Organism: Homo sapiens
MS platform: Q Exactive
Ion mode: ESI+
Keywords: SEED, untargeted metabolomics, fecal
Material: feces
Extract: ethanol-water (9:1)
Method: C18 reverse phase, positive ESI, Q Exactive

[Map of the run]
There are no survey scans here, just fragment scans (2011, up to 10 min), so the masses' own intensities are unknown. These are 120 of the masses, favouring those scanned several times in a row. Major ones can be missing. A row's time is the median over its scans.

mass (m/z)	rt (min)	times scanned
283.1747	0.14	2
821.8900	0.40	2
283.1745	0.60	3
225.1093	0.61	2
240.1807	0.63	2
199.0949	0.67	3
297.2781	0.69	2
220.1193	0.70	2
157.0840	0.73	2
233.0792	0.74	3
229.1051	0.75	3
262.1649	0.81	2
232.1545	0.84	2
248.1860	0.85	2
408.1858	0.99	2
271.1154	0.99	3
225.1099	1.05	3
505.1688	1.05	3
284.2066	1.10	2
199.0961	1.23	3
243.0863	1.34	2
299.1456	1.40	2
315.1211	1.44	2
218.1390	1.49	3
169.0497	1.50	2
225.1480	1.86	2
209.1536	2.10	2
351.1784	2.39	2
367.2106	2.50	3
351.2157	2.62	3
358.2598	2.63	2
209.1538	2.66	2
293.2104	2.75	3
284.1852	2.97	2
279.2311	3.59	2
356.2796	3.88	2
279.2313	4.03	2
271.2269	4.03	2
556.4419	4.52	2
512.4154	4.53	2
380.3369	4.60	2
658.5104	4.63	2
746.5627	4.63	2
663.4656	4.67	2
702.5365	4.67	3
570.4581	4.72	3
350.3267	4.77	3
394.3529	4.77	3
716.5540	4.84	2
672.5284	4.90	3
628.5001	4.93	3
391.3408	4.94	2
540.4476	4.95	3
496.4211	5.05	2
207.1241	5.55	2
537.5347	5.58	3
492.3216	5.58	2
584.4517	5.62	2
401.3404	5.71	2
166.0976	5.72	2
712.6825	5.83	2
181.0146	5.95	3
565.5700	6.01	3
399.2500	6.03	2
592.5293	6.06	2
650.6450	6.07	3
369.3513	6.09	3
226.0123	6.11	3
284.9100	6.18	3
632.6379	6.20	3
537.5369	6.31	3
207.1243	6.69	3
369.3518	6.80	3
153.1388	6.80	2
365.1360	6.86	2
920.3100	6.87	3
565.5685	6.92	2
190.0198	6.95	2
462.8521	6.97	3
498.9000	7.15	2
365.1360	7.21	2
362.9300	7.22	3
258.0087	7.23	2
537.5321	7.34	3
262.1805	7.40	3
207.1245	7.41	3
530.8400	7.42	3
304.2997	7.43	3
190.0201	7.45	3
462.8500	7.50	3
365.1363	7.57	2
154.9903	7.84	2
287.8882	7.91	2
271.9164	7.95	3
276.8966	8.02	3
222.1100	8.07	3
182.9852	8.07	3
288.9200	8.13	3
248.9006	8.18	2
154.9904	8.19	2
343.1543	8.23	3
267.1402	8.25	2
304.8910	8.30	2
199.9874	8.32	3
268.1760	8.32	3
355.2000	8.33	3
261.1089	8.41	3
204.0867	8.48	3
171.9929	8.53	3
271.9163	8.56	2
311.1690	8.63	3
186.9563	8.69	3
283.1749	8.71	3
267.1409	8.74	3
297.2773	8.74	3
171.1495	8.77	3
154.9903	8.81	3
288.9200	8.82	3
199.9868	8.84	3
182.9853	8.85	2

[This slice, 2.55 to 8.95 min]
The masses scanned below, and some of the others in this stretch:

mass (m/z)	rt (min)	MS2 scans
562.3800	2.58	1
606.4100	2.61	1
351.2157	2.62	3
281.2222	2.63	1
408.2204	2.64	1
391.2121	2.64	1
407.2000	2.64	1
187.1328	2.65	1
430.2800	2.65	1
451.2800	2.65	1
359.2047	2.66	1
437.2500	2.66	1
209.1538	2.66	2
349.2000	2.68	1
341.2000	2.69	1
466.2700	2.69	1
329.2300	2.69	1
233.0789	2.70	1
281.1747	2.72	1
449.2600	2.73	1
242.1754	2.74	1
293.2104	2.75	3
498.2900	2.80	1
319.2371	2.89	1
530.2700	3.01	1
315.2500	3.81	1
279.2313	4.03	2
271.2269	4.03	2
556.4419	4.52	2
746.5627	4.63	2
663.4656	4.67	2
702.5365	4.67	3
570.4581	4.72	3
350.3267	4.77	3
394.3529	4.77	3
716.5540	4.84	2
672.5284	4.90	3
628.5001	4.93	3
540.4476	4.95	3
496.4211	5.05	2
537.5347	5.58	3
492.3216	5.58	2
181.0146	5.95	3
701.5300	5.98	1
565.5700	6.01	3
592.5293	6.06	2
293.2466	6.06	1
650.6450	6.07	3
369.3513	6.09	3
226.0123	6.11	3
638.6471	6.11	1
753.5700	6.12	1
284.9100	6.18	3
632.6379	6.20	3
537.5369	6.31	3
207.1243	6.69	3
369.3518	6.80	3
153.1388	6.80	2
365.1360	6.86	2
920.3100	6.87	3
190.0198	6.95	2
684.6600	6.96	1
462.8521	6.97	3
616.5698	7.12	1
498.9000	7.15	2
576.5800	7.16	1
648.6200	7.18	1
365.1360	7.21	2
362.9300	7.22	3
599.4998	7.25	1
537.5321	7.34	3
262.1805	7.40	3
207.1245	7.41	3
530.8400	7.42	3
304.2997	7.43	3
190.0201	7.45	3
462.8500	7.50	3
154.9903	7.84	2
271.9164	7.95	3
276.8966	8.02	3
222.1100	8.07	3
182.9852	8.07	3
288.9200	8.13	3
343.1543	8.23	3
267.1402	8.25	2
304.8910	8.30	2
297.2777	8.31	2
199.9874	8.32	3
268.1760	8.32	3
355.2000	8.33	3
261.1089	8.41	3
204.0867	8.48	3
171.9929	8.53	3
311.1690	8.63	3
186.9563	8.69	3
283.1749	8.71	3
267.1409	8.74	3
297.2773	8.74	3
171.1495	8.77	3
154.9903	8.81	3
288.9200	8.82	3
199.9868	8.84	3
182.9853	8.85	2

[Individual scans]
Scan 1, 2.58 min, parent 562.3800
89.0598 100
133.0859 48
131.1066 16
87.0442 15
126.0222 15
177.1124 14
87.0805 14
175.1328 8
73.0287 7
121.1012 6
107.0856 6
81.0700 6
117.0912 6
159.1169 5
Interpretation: Ion C25H56NO12+, likely [M+NH4]+ of C25H52O12; structure open. Confidence 0.95. Likely class: Organooxygen compounds.
Possible structures for C25H52O12 [M+NH4]+ (probability): CCCOCCOCCOCCOCCOCCOCCOCCOCCOCCOCCOCCO 24% | CC(C)OCCOCCOCCOCCOCCOCCOCCOCCOCCOCCOCCO 13% | other 63%
Assigned peaks: 177.1124 = C8H17O4+ | 175.1328 = C9H19O3+ | 159.1169 = C12H15+ | 133.0859 = C6H13O3+ | 131.1066 = C7H15O2+ | 121.1012 = C9H13+ | 117.0912 = C6H13O2+ | 107.0856 = C8H11+ | 89.0598 = C4H9O2+ | 87.0805 = C5H11O+ | 87.0442 = C4H7O2+ | 81.0700 = C6H9+ | 73.0287 = C3H5O2+

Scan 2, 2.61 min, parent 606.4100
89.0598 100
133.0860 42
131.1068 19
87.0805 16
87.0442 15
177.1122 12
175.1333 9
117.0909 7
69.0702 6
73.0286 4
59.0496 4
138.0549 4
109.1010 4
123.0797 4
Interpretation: Ion C27H60NO13+, likely [M+NH4]+ of C27H56O13; structure open. Confidence 0.96. Likely class: Organooxygen compounds.
Possible structures for C27H56O13 [M+NH4]+ (probability): CCCOCCOCCOCCOCCOCCOCCOCCOCCOCCOCCOCCOCCO 28% | CC(C)OCCOCCOCCOCCOCCOCCOCCOCCOCCOCCOCCOCCO 24% | other 48%
Assigned peaks: 177.1122 = C8H17O4+ | 175.1333 = C9H19O3+ | 133.0860 = C6H13O3+ | 131.1068 = C7H15O2+ | 117.0909 = C6H13O2+ | 109.1010 = C8H13+ | 89.0598 = C4H9O2+ | 87.0805 = C5H11O+ | 87.0442 = C4H7O2+ | 73.0286 = C3H5O2+ | 69.0702 = C5H9+ | 59.0496 = C3H7O+

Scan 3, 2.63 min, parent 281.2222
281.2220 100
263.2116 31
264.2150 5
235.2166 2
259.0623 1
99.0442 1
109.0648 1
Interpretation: Ion C16H29N2O2+, likely [M+H]+ of C16H28N2O2; structure open. Confidence 0.97.
Assigned peaks: 281.2220 = C16H29N2O2+ (precursor) | 263.2116 = C16H27N2O+ (loss of H2O) | 235.2166 = C15H27N2+ (loss of CH2O2)

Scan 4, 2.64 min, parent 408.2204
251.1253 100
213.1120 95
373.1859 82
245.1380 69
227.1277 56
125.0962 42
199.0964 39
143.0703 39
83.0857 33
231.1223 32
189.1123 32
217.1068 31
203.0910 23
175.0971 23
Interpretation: Ion C18H34NO9+, likely [M+NH4]+ of C18H30O9; structure open. Confidence 0.80.
Assigned peaks: 373.1859 = C18H29O8+ (loss of H2O + NH3) | 245.1380 = C12H21O5+ | 231.1223 = C11H19O5+ | 227.1277 = C12H19O4+ | 217.1068 = C10H17O5+ | 213.1120 = C11H17O4+ | 203.0910 = C9H15O5+ | 199.0964 = C10H15O4+ | 189.1123 = C9H17O4+ | 175.0971 = C8H15O4+ | 143.0703 = C7H11O3+ | 125.0962 = C8H13O+ | 83.0857 = C6H11+

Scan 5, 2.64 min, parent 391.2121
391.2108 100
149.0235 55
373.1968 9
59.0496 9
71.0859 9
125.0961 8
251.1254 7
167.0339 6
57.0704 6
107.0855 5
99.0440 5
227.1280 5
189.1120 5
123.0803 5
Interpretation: Ion C22H31O6+, likely [M+H]+ of C22H30O6; structure open. Confidence 0.79.
Assigned peaks: 391.2108 = C22H31O6+ (precursor) | 227.1280 = C12H19O4+ | 189.1120 = C9H17O4+ | 167.0339 = C8H7O4+ | 149.0235 = C8H5O3+ | 125.0961 = C8H13O+ | 123.0803 = C8H11O+ | 107.0855 = C8H11+ | 99.0440 = C5H7O2+ | 71.0859 = C5H11+ | 59.0496 = C3H7O+ | 57.0704 = C4H9+

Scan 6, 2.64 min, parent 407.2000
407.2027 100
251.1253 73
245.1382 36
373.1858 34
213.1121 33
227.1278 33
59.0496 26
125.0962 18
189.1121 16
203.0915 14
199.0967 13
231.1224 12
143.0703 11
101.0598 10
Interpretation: By mass alone: 59.0496 C3H7O+. No confident formula. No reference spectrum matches.

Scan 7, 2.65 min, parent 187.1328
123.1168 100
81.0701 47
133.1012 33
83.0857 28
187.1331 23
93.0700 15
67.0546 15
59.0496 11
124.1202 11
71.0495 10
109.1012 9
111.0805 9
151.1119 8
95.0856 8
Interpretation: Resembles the [M+H]+ spectrum of 3-hydroxy-8-undecenoic acid (CCC=CCCCCC(O)CC(=O)O, m/z 201.1485); the precursor differs by -CH2. Ion C10H19O3+, neutral C10H18O3. The link is tentative.
Assigned peaks: 187.1331 = C10H19O3+ (precursor) | 151.1119 = C10H15O+ (loss of 2 H2O) | 133.1012 = C10H13+ (loss of 3 H2O) | 123.1168 = C9H15+ (loss of CH2O2 + H2O) | 109.1012 = C8H13+ (loss of C2H6O3) | 95.0856 = C7H11+ (loss of C3H8O3) | 93.0700 = C7H9+ | 83.0857 = C6H11+ | 81.0701 = C6H9+ | 71.0495 = C4H7O+ | 67.0546 = C5H7+ | 59.0496 = C3H7O+

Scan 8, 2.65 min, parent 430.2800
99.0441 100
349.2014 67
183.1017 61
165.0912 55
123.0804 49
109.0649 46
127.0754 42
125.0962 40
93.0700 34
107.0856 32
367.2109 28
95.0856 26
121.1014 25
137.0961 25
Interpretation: Ion C22H40NO7+, likely [M+NH4]+ of C22H36O7; structure open. This scan alone may not settle the call. Confidence 0.88.
Assigned peaks: 367.2109 = C20H31O6+ | 349.2014 = C20H29O5+ | 183.1017 = C10H15O3+ | 165.0912 = C10H13O2+ | 137.0961 = C9H13O+ | 127.0754 = C7H11O2+ | 125.0962 = C8H13O+ | 123.0804 = C8H11O+ | 121.1014 = C9H13+ | 109.0649 = C7H9O+ | 107.0856 = C8H11+ | 99.0441 = C5H7O2+ | 95.0856 = C7H11+ | 93.0700 = C7H9+

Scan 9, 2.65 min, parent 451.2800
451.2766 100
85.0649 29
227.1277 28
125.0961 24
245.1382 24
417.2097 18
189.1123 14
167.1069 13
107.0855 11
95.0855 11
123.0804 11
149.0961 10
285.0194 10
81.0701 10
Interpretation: By mass alone: 107.0855 C8H11+, 95.0855 C7H11+, 81.0701 C6H9+. Ranked ion formulas (unconfirmed): C24H39N2O6+, score 0.11. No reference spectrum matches.

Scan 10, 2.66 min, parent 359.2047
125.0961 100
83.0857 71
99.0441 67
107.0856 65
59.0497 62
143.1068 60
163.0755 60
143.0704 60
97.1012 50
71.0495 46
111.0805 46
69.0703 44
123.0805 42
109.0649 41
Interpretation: Ion C18H31O7+, likely [M+H]+ of C18H30O7; structure open. Confidence 0.78.
Assigned peaks: 163.0755 = C10H11O2+ | 143.1068 = C8H15O2+ | 143.0704 = C7H11O3+ | 125.0961 = C8H13O+ | 123.0805 = C8H11O+ | 111.0805 = C7H11O+ | 109.0649 = C7H9O+ | 107.0856 = C8H11+ | 99.0441 = C5H7O2+ | 97.1012 = C7H13+ | 83.0857 = C6H11+ | 71.0495 = C4H7O+ | 69.0703 = C5H9+ | 59.0497 = C3H7O+

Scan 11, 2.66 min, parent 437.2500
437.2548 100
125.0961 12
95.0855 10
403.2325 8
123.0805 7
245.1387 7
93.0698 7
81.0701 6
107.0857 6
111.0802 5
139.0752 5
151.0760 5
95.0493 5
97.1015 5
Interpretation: By mass alone: 107.0857 C8H11+, 97.1015 C7H13+, 95.0855 C7H11+, 93.0698 C7H9+, 81.0701 C6H9+. No confident formula. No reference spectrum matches.

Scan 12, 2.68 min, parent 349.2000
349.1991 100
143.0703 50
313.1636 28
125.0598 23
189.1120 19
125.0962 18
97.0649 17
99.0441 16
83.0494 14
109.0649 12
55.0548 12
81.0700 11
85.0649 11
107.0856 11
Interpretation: Ion formula probably C18H30NaO5+. This ion alone may not settle the call. Confidence 0.78.
Assigned peaks: 349.1991 = C18H30NaO5+ (precursor) | 189.1120 = C9H17O4+ | 143.0703 = C7H11O3+ | 125.0962 = C8H13O+ | 125.0598 = C7H9O2+ | 109.0649 = C7H9O+ | 107.0856 = C8H11+ | 99.0441 = C5H7O2+ | 97.0649 = C6H9O+ | 85.0649 = C5H9O+ | 83.0494 = C5H7O+ | 81.0700 = C6H9+ | 55.0548 = C4H7+

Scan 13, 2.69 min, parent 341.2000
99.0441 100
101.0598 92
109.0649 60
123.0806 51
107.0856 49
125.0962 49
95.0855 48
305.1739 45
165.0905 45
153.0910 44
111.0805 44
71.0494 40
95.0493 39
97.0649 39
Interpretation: By mass alone: 107.0856 C8H11+, 95.0855 C7H11+. No confident formula. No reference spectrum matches.

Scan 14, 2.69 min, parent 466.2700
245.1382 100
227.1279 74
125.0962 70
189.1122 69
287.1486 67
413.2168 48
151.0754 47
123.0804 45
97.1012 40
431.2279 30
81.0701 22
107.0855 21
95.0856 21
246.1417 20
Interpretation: By mass alone: 107.0855 C8H11+, 97.1012 C7H13+, 95.0856 C7H11+, 81.0701 C6H9+. No confident formula. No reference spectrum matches.

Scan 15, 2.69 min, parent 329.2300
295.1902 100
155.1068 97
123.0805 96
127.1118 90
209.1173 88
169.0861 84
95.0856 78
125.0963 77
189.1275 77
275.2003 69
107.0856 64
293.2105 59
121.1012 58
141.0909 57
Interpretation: Ion C18H33O5+, likely [M+H]+ of C18H32O5; structure open. Confidence 0.83.
Assigned peaks: 295.1902 = C17H27O4+ | 293.2105 = C18H29O3+ (loss of 2 H2O) | 275.2003 = C18H27O2+ (loss of 3 H2O) | 169.0861 = C9H13O3+ | 155.1068 = C9H15O2+ | 141.0909 = C8H13O2+ | 127.1118 = C8H15O+ | 125.0963 = C8H13O+ | 123.0805 = C8H11O+ | 121.1012 = C9H13+ | 107.0856 = C8H11+ | 95.0856 = C7H11+

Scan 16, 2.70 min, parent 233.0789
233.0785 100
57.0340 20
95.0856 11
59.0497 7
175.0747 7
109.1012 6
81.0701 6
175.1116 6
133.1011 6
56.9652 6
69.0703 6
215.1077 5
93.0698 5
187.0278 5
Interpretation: Ion formula probably C11H14NaO4+. Confidence 0.61.
Assigned peaks: 233.0785 = C11H14NaO4+ (precursor) | 175.0747 = C11H11O2+ | 109.1012 = C8H13+ | 95.0856 = C7H11+ | 93.0698 = C7H9+ | 81.0701 = C6H9+ | 69.0703 = C5H9+ | 59.0497 = C3H7O+ | 57.0340 = C3H5O+

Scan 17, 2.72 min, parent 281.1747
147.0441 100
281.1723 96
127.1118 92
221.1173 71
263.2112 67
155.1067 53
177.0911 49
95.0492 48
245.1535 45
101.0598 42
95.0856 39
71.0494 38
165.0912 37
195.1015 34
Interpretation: Mass differences fit 2 H2O to 245.1535. Ranked ion formulas (unconfirmed): C16H25O4+, score 0.87. If right, neutral C16H24O4, [M+H]+. Assuming C16H25O4+: assigned product ions: 245.1535 C16H21O2+, 221.1173 C13H17O3+, 195.1015 C11H15O3+, 177.0911 C11H13O2+, 165.0912 C10H13O2+, 155.1067 C9H15O2+, 147.0441 C9H7O2+, 127.1118 C8H15O+, 101.0598 C5H9O2+, 95.0856 C7H11+, 95.0492 C6H7O+, 71.0494 C4H7O+. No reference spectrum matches.

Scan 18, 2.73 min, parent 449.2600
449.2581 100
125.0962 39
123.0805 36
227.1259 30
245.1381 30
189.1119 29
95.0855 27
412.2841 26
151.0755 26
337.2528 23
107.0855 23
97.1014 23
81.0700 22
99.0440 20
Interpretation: By mass alone: 107.0855 C8H11+, 97.1014 C7H13+, 95.0855 C7H11+, 81.0700 C6H9+. No confident formula. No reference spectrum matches.

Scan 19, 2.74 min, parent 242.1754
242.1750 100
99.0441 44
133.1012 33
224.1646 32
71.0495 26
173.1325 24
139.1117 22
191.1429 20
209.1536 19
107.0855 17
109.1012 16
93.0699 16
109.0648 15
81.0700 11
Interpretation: Ion C13H24NO3+, likely [M+H]+ of C13H23NO3; structure open. Confidence 0.78.
Assigned peaks: 242.1750 = C13H24NO3+ (precursor) | 224.1646 = C13H22NO2+ (loss of H2O) | 139.1117 = C9H15O+ | 133.1012 = C10H13+ | 109.1012 = C8H13+ | 109.0648 = C7H9O+ | 107.0855 = C8H11+ | 99.0441 = C5H7O2+ | 93.0699 = C7H9+ | 81.0700 = C6H9+ | 71.0495 = C4H7O+

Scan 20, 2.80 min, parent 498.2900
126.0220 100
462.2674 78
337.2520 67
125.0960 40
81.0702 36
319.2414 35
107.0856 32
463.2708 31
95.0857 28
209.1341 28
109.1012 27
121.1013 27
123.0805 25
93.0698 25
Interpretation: Composition C26H44NO6S+; not identified further. Confidence 1.00. Likely class: Steroids and steroid derivatives.
Assigned peaks: 462.2674 = C26H40NO4S+ (loss of 2 H2O) | 337.2520 = C24H33O+ | 319.2414 = C24H31+ | 209.1341 = C16H17+ | 126.0220 = C2H8NO3S+ | 125.0960 = C8H13O+ | 123.0805 = C8H11O+ | 121.1013 = C9H13+ | 109.1012 = C8H13+ | 107.0856 = C8H11+ | 95.0857 = C7H11+ | 93.0698 = C7H9+ | 81.0702 = C6H9+

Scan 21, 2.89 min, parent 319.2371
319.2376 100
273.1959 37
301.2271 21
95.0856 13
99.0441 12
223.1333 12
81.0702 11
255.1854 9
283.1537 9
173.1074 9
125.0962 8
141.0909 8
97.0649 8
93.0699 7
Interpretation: Formula C19H30N2O2 ([M+H]+), rings plus double bonds: 6. No structure assigned.
Assigned peaks: 319.2376 = C19H31N2O2+ (precursor) | 301.2271 = C19H29N2O+ (loss of H2O) | 273.1959 = C17H25N2O+ (loss of C2H6O) | 255.1854 = C17H23N2+ | 173.1074 = C11H13N2+ | 141.0909 = C8H13O2+ | 125.0962 = C8H13O+ | 99.0441 = C5H7O2+ | 97.0649 = C6H9O+ | 95.0856 = C7H11+ | 93.0699 = C7H9+ | 81.0702 = C6H9+

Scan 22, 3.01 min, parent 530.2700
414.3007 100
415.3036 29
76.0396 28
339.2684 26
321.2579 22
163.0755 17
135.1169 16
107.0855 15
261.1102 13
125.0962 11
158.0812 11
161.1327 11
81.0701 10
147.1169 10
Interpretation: By mass alone: 161.1327 C12H17+, 147.1169 C11H15+, 135.1169 C10H15+, 107.0855 C8H11+, 81.0701 C6H9+, 76.0396 C2H6NO2+. No confident formula. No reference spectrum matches.

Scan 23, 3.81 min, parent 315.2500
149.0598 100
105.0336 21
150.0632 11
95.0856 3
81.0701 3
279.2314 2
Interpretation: Composition C18H35O4+; not identified further.

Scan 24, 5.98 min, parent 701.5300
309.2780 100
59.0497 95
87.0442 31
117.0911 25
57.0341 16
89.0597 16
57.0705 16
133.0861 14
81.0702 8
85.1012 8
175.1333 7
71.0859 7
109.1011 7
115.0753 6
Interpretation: By mass alone: 109.1011 C8H13+, 89.0597 C4H9O2+, 87.0442 C4H7O2+, 85.1012 C6H13+, 81.0702 C6H9+, 71.0859 C5H11+, 59.0497 C3H7O+, 57.0705 C4H9+, 57.0341 C3H5O+. Often a marker: 89.0597 (polyethylene glycol unit); isomers are possible. No confident formula. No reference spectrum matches.

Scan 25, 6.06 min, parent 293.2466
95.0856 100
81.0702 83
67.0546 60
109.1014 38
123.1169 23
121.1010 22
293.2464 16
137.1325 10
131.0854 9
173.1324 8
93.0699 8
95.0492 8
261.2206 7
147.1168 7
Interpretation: A weak lead: FA 18:3 methyl ester, C19H32O2, [M+H]+. Confidence 0.53.
Assigned peaks: 293.2464 = C19H33O2+ (precursor) | 261.2206 = C18H29O+ (loss of CH4O) | 147.1168 = C11H15+ | 137.1325 = C10H17+ | 131.0854 = C10H11+ | 123.1169 = C9H15+ | 121.1010 = C9H13+ | 109.1014 = C8H13+ | 95.0856 = C7H11+ | 95.0492 = C6H7O+ | 93.0699 = C7H9+ | 81.0702 = C6H9+ | 67.0546 = C5H7+

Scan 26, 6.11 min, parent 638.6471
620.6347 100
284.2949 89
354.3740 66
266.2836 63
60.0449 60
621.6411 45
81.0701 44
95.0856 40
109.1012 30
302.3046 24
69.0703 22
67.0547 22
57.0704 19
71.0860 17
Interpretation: A weak lead: Cer 41:0;O2, C41H83NO3, [M+H]+. Confidence 0.63.
Assigned peaks: 620.6347 = C41H82NO2+ (loss of H2O) | 354.3740 = C23H48NO+ | 302.3046 = C18H40NO2+ | 284.2949 = C18H38NO+ | 266.2836 = C18H36N+ | 109.1012 = C8H13+ | 95.0856 = C7H11+ | 81.0701 = C6H9+ | 71.0860 = C5H11+ | 69.0703 = C5H9+ | 67.0547 = C5H7+ | 60.0449 = C2H6NO+ | 57.0704 = C4H9+

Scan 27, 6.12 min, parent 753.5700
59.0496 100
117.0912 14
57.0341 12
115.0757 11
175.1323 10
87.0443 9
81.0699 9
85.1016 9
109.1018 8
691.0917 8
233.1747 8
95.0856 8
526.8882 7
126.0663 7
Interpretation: By mass alone: 109.1018 C8H13+, 95.0856 C7H11+, 87.0443 C4H7O2+, 85.1016 C6H13+, 81.0699 C6H9+, 59.0496 C3H7O+, 57.0341 C3H5O+. Ranked ion formulas (unconfirmed): C40H81O12+, score 0.11; C47H77O7+, score 0.10. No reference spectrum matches.

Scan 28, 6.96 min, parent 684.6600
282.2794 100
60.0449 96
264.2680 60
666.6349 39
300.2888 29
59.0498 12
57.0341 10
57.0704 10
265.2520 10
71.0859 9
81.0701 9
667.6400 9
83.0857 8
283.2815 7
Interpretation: Ranked ion formulas (unconfirmed): C46H86NO2+, score 0.51. Assuming C46H86NO2+: assigned ions: 300.2888 C18H38NO2+, 282.2794 C18H36NO+, 265.2520 C18H33O+, 264.2680 C18H34N+, 83.0857 C6H11+, 81.0701 C6H9+, 71.0859 C5H11+, 59.0498 C3H7O+, 57.0704 C4H9+, 57.0341 C3H5O+. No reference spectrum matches.

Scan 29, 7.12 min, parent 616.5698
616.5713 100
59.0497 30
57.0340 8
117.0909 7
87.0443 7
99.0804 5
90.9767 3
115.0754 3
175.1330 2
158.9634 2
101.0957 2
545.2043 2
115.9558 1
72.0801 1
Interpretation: By mass alone: 87.0443 C4H7O2+, 59.0497 C3H7O+, 57.0340 C3H5O+. Ranked ion formulas (unconfirmed): C40H74NO3+, score 0.24. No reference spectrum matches.

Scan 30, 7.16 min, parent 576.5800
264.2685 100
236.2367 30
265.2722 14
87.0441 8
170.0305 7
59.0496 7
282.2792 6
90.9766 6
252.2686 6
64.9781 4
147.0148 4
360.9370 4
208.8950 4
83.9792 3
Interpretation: By mass alone: 87.0441 C4H7O2+, 59.0496 C3H7O+. No confident formula. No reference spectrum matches.

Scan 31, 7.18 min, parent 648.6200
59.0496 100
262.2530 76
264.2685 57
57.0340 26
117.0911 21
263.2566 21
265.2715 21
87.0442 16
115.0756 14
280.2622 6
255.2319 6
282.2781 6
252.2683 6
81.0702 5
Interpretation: By mass alone: 87.0442 C4H7O2+, 81.0702 C6H9+, 59.0496 C3H7O+, 57.0340 C3H5O+. No confident formula. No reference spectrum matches.

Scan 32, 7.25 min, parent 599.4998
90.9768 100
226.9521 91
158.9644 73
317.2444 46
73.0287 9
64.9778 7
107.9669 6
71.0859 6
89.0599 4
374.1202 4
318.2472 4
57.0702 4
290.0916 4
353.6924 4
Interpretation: By mass alone: 73.0287 C3H5O2+, 71.0859 C5H11+. No confident formula. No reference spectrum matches.

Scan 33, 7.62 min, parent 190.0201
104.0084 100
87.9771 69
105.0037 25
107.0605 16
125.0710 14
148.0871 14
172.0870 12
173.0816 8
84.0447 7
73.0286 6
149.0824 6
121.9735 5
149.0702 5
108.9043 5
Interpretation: No confident formula. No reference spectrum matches.

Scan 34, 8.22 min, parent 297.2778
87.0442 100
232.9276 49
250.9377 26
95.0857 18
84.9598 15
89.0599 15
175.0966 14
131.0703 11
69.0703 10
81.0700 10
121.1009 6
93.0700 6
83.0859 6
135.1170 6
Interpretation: Ion C19H37O2+, likely [M+H]+ of C19H36O2; structure open. Confidence 0.83. Likely class: Fatty Acyls.
Assigned peaks: 135.1170 = C10H15+ | 121.1009 = C9H13+ | 95.0857 = C7H11+ | 93.0700 = C7H9+ | 87.0442 = C4H7O2+ | 83.0859 = C6H11+ | 81.0700 = C6H9+ | 69.0703 = C5H9+

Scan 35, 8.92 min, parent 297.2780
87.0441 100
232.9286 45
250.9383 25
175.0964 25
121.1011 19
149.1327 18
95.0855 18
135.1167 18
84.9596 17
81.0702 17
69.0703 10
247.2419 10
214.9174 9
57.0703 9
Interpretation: Ion C19H37O2+, likely [M+H]+ of C19H36O2; structure open. Confidence 0.84. Likely class: Fatty Acyls.
Assigned peaks: 247.2419 = C18H31+ | 149.1327 = C11H17+ | 135.1167 = C10H15+ | 121.1011 = C9H13+ | 95.0855 = C7H11+ | 87.0441 = C4H7O2+ | 81.0702 = C6H9+ | 69.0703 = C5H9+ | 57.0703 = C4H9+

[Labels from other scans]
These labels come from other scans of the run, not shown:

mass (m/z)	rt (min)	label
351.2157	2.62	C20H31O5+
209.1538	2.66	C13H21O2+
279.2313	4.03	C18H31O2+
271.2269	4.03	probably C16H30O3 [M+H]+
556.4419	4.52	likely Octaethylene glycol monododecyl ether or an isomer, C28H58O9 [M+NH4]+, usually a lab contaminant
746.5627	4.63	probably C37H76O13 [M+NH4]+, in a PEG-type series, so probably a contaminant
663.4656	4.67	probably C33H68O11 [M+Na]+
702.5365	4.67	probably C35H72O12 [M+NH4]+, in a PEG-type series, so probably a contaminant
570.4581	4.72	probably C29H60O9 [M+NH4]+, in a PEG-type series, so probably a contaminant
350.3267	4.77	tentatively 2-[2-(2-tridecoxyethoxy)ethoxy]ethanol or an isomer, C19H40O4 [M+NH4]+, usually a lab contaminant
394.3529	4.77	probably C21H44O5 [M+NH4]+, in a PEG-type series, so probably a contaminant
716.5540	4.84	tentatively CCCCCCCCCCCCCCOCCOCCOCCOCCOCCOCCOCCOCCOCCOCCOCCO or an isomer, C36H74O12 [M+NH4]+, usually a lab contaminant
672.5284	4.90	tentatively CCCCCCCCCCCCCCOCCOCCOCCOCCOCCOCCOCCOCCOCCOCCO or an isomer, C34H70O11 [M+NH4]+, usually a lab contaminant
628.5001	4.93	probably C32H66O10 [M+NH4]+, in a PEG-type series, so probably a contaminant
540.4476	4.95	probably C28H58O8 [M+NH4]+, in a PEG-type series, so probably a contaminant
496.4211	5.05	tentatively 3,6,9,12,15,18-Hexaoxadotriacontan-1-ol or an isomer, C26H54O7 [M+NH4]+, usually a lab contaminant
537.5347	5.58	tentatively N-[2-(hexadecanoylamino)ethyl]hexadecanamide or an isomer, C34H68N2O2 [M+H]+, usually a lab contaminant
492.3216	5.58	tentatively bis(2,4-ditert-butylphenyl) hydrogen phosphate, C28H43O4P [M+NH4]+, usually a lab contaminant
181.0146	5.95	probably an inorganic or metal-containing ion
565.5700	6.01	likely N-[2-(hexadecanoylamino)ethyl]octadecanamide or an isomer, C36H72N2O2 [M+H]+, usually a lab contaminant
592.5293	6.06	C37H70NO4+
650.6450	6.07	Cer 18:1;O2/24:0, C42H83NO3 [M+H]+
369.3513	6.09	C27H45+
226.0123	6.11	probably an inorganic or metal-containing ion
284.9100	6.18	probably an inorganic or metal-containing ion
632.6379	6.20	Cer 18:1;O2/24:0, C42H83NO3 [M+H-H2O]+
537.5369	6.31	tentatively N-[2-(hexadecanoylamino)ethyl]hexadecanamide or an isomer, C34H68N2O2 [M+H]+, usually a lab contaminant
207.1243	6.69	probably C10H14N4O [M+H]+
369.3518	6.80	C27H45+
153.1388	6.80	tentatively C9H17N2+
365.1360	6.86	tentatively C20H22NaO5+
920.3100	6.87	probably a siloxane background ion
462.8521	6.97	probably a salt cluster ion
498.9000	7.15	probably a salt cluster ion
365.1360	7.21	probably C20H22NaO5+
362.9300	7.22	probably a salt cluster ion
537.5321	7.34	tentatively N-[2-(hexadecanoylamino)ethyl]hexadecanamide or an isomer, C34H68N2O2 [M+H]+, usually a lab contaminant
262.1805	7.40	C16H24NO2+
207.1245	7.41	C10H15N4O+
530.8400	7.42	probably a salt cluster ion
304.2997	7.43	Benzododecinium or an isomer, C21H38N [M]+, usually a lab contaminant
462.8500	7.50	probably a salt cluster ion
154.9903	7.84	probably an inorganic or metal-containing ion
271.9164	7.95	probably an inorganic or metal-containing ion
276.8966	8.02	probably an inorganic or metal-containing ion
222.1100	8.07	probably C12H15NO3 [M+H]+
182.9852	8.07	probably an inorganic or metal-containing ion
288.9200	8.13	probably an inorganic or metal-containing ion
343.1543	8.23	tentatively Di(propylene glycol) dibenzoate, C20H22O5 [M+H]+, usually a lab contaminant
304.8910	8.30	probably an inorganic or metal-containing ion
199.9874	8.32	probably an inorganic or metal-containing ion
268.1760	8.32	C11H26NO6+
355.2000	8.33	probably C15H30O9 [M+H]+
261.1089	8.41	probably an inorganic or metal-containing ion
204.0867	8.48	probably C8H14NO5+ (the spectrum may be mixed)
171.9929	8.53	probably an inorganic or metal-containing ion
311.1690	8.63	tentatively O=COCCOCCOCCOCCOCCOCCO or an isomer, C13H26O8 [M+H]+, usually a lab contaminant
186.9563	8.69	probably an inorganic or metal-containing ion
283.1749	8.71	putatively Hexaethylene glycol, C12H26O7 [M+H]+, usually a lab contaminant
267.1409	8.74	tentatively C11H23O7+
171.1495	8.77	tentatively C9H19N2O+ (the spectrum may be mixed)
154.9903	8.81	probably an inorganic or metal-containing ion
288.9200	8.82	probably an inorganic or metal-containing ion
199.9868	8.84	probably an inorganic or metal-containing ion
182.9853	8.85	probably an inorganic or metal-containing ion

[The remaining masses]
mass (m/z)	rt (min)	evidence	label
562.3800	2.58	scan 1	probably C25H52O12 [M+NH4]+
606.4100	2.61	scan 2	probably C27H56O13 [M+NH4]+
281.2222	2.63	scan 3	probably C16H28N2O2 [M+H]+
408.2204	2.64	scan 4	probably C18H30O9 [M+NH4]+
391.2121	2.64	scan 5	probably C22H30O6 [M+H]+
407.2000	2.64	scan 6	unlabelled
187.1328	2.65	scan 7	probably C10H18O3 [M+H]+
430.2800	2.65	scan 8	probably C22H36O7 [M+NH4]+
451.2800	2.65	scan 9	unlabelled
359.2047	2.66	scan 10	probably C18H30O7 [M+H]+
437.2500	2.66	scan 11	unlabelled
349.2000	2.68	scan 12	tentatively C18H30NaO5+
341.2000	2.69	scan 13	unlabelled
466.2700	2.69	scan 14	unlabelled
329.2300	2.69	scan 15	probably C18H32O5 [M+H]+
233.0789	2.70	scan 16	tentatively C11H14NaO4+
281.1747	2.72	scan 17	unlabelled
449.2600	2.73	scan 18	unlabelled
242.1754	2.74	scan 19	probably C13H23NO3 [M+H]+
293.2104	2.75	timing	probably [M+H-2H2O]+ of the molecule that gives 329.2300 (C18H32O5)
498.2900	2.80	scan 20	C26H44NO6S+
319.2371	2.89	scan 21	probably C19H30N2O2 [M+H]+
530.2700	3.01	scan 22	unlabelled
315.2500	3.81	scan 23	probably C18H35O4+
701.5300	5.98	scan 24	unlabelled
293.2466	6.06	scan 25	tentatively FA 18:3 methyl ester, C19H32O2 [M+H]+
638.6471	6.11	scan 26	tentatively Cer 41:0;O2, C41H83NO3 [M+H]+
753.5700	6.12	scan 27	unlabelled
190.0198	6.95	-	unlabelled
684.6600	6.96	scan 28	unlabelled
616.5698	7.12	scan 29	unlabelled
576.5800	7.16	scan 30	unlabelled
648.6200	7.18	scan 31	unlabelled
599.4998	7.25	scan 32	unlabelled
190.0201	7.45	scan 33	unlabelled
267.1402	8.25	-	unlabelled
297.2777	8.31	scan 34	probably C19H36O2 [M+H]+
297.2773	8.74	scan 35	probably C19H36O2 [M+H]+

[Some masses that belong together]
- At 2.69 min, 2 masses probably come from one molecule, C18H32O5: 329.2300 [M+H]+ and 293.2104 [M+H-2H2O]+.